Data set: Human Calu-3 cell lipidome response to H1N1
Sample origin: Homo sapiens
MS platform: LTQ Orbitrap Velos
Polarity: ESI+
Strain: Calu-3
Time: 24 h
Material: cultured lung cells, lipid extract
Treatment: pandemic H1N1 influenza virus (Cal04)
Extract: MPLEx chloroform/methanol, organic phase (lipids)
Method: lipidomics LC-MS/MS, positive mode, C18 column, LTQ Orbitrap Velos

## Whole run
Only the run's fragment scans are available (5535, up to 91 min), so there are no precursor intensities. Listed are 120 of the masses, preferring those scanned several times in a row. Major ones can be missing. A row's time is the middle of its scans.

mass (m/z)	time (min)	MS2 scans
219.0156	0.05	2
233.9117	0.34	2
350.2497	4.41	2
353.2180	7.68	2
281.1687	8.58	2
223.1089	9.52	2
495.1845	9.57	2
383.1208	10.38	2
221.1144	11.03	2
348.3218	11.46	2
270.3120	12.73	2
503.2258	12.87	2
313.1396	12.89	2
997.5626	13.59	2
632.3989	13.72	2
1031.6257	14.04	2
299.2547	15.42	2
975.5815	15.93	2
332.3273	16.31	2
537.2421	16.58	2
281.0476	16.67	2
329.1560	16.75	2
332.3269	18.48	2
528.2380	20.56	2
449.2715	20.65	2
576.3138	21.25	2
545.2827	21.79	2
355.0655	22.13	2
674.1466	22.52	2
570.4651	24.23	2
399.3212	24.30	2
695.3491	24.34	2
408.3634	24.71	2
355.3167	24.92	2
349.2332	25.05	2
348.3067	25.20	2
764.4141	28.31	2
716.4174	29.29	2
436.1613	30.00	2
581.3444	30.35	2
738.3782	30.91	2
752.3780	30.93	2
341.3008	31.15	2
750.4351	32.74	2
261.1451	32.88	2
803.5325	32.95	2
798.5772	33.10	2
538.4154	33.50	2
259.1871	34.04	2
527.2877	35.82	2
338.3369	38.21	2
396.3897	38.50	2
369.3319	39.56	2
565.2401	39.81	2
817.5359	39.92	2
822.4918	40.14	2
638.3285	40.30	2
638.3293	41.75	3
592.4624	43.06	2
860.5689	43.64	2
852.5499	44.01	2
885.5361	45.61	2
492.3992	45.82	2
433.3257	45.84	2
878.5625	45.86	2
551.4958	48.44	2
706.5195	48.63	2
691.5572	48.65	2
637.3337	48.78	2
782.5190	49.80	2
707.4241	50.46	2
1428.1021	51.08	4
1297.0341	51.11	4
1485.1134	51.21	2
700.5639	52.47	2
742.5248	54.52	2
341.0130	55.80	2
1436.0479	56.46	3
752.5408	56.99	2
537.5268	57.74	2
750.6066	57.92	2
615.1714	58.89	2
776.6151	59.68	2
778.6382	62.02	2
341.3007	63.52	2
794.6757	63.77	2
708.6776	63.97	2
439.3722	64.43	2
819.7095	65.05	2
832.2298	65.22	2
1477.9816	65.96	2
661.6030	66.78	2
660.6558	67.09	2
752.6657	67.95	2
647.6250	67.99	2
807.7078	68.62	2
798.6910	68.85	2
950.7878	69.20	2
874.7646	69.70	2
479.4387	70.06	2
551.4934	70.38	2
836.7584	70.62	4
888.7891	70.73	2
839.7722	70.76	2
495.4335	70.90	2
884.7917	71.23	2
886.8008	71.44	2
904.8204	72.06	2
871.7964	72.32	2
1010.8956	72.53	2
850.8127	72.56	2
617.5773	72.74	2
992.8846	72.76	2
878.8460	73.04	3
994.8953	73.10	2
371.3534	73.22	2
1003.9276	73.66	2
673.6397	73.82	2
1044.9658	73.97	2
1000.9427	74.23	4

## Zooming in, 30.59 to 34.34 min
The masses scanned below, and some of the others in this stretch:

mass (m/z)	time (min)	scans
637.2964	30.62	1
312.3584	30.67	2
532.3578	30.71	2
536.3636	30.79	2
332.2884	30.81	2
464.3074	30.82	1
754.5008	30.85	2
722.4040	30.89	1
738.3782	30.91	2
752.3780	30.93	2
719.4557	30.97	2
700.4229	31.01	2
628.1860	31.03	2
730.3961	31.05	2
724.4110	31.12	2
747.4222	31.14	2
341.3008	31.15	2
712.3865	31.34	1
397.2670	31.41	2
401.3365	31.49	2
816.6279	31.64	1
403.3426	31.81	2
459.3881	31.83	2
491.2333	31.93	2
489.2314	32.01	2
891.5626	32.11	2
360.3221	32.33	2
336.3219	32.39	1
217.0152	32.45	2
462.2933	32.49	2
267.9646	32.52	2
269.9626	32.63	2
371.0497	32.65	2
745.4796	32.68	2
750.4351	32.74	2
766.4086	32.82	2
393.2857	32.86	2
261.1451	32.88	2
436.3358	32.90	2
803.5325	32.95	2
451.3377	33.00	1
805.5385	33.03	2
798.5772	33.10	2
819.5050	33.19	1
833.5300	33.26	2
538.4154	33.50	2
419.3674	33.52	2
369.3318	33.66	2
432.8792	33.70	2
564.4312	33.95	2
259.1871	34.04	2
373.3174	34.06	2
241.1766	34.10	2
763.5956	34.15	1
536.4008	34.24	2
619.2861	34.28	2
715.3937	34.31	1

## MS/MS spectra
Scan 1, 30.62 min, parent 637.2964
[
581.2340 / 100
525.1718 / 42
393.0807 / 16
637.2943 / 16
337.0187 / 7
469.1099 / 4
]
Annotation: Neutral losses: C4H8 to 581.2340. Ranked ion formulas (unconfirmed): C31H45N2O12+ 0.17. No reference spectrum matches.

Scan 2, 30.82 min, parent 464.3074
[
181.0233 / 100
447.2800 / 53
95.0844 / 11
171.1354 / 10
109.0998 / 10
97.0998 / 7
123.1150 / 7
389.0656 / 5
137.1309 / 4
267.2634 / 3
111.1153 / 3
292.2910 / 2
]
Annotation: Best ion formula, uncertain: C20H42N5O7+.
Assigned peaks: m/z 447.2800 C20H39N4O7+ (loss of NH3); m/z 181.0233 C5H3N5O3+•

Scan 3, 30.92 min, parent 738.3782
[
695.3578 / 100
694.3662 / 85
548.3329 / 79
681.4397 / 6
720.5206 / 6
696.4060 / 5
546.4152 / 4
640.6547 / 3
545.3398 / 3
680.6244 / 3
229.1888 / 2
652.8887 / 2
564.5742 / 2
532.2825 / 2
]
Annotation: Ranked ion formulas (unconfirmed): C48H52NO6+ 0.32. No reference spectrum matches.

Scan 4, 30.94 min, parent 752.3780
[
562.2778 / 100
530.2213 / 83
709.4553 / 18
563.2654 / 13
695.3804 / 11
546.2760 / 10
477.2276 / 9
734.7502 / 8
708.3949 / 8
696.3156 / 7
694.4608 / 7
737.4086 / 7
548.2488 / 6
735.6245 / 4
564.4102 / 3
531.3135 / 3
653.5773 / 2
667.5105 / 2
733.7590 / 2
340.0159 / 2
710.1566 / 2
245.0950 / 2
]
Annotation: Ranked ion formulas (unconfirmed): C38H59NO12P+ 0.09. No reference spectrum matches.

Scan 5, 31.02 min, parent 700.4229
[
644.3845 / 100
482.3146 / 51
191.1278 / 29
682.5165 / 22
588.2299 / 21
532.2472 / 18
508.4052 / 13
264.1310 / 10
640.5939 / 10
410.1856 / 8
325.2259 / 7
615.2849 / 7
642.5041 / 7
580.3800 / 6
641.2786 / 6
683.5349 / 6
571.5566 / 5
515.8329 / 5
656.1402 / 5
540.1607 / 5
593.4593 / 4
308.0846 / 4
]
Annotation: Formula: undetermined. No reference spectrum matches.

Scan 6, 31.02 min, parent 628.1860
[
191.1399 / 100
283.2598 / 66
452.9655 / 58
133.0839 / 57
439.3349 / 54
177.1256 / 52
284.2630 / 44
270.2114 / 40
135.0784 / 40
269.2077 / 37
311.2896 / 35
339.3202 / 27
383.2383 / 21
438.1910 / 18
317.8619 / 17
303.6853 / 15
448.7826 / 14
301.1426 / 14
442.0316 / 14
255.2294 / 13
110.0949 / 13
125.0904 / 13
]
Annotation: Best ion formula, uncertain: C27H34NO16+. A better scan would help confirm this. Some main peaks are unassigned, so the spectrum may be mixed.

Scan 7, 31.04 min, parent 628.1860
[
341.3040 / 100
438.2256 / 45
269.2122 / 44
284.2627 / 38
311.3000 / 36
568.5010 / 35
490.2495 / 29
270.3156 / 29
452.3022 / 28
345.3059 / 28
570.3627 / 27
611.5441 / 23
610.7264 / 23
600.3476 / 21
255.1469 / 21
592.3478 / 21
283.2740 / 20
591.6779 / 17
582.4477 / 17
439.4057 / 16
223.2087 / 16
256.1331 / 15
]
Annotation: Best ion formula, uncertain: C27H34NO16+. A better scan would help confirm this. Some main peaks are unassigned, so the spectrum may be mixed.

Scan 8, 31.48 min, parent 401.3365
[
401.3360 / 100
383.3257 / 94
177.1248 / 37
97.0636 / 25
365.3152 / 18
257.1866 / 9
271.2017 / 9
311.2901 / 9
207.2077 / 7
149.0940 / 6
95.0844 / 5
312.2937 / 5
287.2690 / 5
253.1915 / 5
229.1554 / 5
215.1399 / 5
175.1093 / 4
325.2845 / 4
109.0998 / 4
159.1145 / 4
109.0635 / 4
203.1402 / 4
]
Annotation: Best ion formula, uncertain: C22H45N2O4+. A better scan would help confirm this.
Assigned peaks: m/z 401.3360 C22H45N2O4+ (precursor); m/z 383.3257 C22H43N2O3+ (loss of H2O); m/z 365.3152 C22H41N2O2+ (loss of 2 H2O); m/z 325.2845 C19H37N2O2+ (loss of C3H8O2); m/z 287.2690 C16H35N2O2+ (loss of C6H10O2); m/z 271.2017 C14H27N2O3+ (loss of C8H18O); m/z 257.1866 C13H25N2O3+ (loss of C9H20O); m/z 229.1554 C11H21N2O3+ (loss of C11H24O); m/z 215.1399 C10H19N2O3+ (loss of C12H26O); m/z 203.1402 C9H19N2O3+ (loss of C13H26O)

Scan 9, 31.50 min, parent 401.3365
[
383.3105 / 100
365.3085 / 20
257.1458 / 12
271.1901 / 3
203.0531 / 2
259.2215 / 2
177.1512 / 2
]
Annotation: Best ion formula, uncertain: C22H45N2O4+. A better scan would help confirm this. Some main peaks are unassigned, so the spectrum may be mixed.

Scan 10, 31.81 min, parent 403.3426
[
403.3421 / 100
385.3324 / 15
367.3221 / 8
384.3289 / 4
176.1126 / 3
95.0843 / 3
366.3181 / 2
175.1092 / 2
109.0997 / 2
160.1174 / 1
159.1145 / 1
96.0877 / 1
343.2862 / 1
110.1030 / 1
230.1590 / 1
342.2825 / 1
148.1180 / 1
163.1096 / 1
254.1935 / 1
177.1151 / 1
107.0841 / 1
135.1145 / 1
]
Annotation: Neutral losses: H2O to 385.3324, 2 H2O to 367.3221. Ranked ion formulas (unconfirmed): C23H47O5+ 0.74. Top candidate: [M+H]+ of C23H46O5. If C23H47O5+: fragment formulas: 385.3324 C23H45O4+, 367.3221 C23H43O3+, 343.2862 C20H39O4+. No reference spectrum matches.

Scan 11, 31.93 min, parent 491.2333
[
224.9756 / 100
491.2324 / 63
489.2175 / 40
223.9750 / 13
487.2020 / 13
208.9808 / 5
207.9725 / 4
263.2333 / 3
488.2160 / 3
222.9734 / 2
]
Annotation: Best ion formula, uncertain: C32H31N2O3+. A better scan would help confirm this. Some main peaks are unassigned, so the spectrum may be mixed.

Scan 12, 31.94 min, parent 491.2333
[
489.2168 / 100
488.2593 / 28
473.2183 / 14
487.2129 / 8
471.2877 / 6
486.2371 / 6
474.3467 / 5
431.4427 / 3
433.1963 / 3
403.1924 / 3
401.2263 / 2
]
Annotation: Best ion formula, uncertain: C32H31N2O3+.

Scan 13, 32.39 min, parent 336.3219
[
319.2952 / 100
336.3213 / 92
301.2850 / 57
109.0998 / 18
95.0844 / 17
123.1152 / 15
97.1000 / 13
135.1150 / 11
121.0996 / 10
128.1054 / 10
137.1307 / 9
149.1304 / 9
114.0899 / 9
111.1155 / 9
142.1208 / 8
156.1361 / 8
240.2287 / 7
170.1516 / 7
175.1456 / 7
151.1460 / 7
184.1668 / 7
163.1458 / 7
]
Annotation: Neutral losses: NH3 to 319.2952, H2O + NH3 to 301.2850. Formula: undetermined. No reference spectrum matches.

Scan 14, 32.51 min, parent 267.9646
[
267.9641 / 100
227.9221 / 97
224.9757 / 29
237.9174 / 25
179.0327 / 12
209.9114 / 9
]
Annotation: Likely inorganic or metal-containing ion.

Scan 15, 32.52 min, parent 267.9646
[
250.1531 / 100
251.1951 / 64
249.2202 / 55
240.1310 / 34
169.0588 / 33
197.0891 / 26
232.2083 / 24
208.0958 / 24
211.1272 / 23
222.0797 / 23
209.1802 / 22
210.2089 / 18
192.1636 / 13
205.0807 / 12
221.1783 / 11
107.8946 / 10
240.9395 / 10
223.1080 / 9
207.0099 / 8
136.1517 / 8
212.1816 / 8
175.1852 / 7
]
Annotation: Likely inorganic or metal-containing ion. A better scan would help confirm this.

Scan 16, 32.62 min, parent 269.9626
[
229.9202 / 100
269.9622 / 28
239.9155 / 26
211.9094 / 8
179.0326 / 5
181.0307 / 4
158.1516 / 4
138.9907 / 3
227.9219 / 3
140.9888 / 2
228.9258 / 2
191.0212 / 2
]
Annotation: Likely inorganic or metal-containing ion.

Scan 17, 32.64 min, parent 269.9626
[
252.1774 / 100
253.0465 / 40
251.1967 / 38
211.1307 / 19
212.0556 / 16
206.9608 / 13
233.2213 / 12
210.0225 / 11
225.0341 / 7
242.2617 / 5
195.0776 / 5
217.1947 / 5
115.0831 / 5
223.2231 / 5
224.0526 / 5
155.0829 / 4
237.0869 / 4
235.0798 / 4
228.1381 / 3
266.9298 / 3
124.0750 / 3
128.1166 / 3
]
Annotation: Likely inorganic or metal-containing ion. A better scan would help confirm this.

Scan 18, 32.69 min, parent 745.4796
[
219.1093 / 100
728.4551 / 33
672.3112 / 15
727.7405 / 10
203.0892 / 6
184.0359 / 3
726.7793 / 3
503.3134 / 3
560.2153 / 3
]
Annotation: Neutral losses: NH3 to 728.4551. Ranked ion formulas (unconfirmed): C45H65N2O7+ 0.38. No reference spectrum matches.

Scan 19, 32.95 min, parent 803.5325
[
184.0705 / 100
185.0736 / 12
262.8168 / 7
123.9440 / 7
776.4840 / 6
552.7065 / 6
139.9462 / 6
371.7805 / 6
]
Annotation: Best ion formula, uncertain: C45H76N2O8P+.

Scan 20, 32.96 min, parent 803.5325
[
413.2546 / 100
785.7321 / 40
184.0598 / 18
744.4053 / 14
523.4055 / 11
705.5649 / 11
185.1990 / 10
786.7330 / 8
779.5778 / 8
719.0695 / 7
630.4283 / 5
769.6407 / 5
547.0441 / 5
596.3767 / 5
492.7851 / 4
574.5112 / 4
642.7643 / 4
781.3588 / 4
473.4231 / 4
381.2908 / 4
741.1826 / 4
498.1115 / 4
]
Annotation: Best ion formula, uncertain: C45H76N2O8P+. A better scan would help confirm this.

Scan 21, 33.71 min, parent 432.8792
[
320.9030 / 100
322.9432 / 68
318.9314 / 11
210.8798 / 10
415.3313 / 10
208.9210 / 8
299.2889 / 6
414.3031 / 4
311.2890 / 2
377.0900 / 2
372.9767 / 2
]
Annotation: Likely inorganic or metal-containing ion.

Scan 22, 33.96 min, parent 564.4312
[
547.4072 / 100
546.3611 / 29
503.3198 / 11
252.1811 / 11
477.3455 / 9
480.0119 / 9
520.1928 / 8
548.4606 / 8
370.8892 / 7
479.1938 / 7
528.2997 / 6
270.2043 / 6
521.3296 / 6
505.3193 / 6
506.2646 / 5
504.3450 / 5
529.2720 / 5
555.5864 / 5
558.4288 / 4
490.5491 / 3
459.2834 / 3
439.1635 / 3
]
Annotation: Ranked ion formulas (unconfirmed): C39H54N3+ 0.10. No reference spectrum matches.

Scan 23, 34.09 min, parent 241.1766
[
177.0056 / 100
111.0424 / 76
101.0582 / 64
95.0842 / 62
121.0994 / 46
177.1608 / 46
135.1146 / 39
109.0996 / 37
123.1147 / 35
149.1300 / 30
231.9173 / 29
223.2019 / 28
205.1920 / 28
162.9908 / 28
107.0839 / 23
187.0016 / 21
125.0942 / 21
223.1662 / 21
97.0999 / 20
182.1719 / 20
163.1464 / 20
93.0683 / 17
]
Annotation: Neutral losses: H2O to 223.1662, CH2O2 + H2O to 177.1608. Formula: undetermined. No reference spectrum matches.

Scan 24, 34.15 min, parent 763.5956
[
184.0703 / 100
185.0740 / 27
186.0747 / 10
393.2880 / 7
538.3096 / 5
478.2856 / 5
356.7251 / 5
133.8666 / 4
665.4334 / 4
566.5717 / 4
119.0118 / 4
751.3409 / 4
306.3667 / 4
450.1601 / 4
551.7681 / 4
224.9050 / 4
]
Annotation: The ion is C41H84N2O8P+. A better scan would help confirm this.

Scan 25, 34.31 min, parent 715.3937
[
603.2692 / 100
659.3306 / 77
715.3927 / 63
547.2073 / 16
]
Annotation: Neutral losses: C4H8 to 659.3306. Ranked ion formulas (unconfirmed): C54H51O+ 0.08. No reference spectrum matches.

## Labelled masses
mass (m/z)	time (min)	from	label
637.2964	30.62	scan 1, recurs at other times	not assigned (perhaps background, or a peak's tail)
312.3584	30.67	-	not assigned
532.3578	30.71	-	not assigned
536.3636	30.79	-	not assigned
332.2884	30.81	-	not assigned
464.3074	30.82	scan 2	tentatively C20H42N5O7+
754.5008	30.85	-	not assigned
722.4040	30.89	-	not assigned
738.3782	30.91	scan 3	not assigned
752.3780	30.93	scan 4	not assigned
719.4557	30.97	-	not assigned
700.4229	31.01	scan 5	not assigned
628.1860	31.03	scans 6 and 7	tentatively C27H34NO16+ (the spectrum may be mixed)
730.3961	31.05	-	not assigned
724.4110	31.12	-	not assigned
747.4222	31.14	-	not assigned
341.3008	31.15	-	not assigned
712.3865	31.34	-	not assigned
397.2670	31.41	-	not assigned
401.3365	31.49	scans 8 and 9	tentatively C22H45N2O4+
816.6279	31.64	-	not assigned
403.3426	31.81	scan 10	not assigned
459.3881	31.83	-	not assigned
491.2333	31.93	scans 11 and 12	tentatively C32H31N2O3+ (the spectrum may be mixed)
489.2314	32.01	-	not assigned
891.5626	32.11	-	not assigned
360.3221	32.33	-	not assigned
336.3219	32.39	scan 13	not assigned
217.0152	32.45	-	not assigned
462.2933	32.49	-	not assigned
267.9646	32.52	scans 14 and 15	probably an inorganic or metal-containing ion
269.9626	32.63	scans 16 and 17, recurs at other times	probably an inorganic or metal-containing ion (perhaps background, or a peak's tail)
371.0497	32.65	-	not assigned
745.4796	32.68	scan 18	not assigned
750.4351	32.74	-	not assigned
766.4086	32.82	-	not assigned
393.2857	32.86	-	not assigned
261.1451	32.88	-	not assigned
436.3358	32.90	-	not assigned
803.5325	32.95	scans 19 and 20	tentatively C45H76N2O8P+
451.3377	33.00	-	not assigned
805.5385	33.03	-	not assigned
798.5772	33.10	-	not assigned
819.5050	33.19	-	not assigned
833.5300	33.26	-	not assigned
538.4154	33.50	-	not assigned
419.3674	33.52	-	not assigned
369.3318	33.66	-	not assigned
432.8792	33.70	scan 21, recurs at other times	probably an inorganic or metal-containing ion (perhaps background, or a peak's tail)
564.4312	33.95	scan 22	not assigned
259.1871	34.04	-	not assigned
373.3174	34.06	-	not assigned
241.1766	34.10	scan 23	not assigned
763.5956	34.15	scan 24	probably C41H84N2O8P+
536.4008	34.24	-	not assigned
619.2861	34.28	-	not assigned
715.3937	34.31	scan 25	not assigned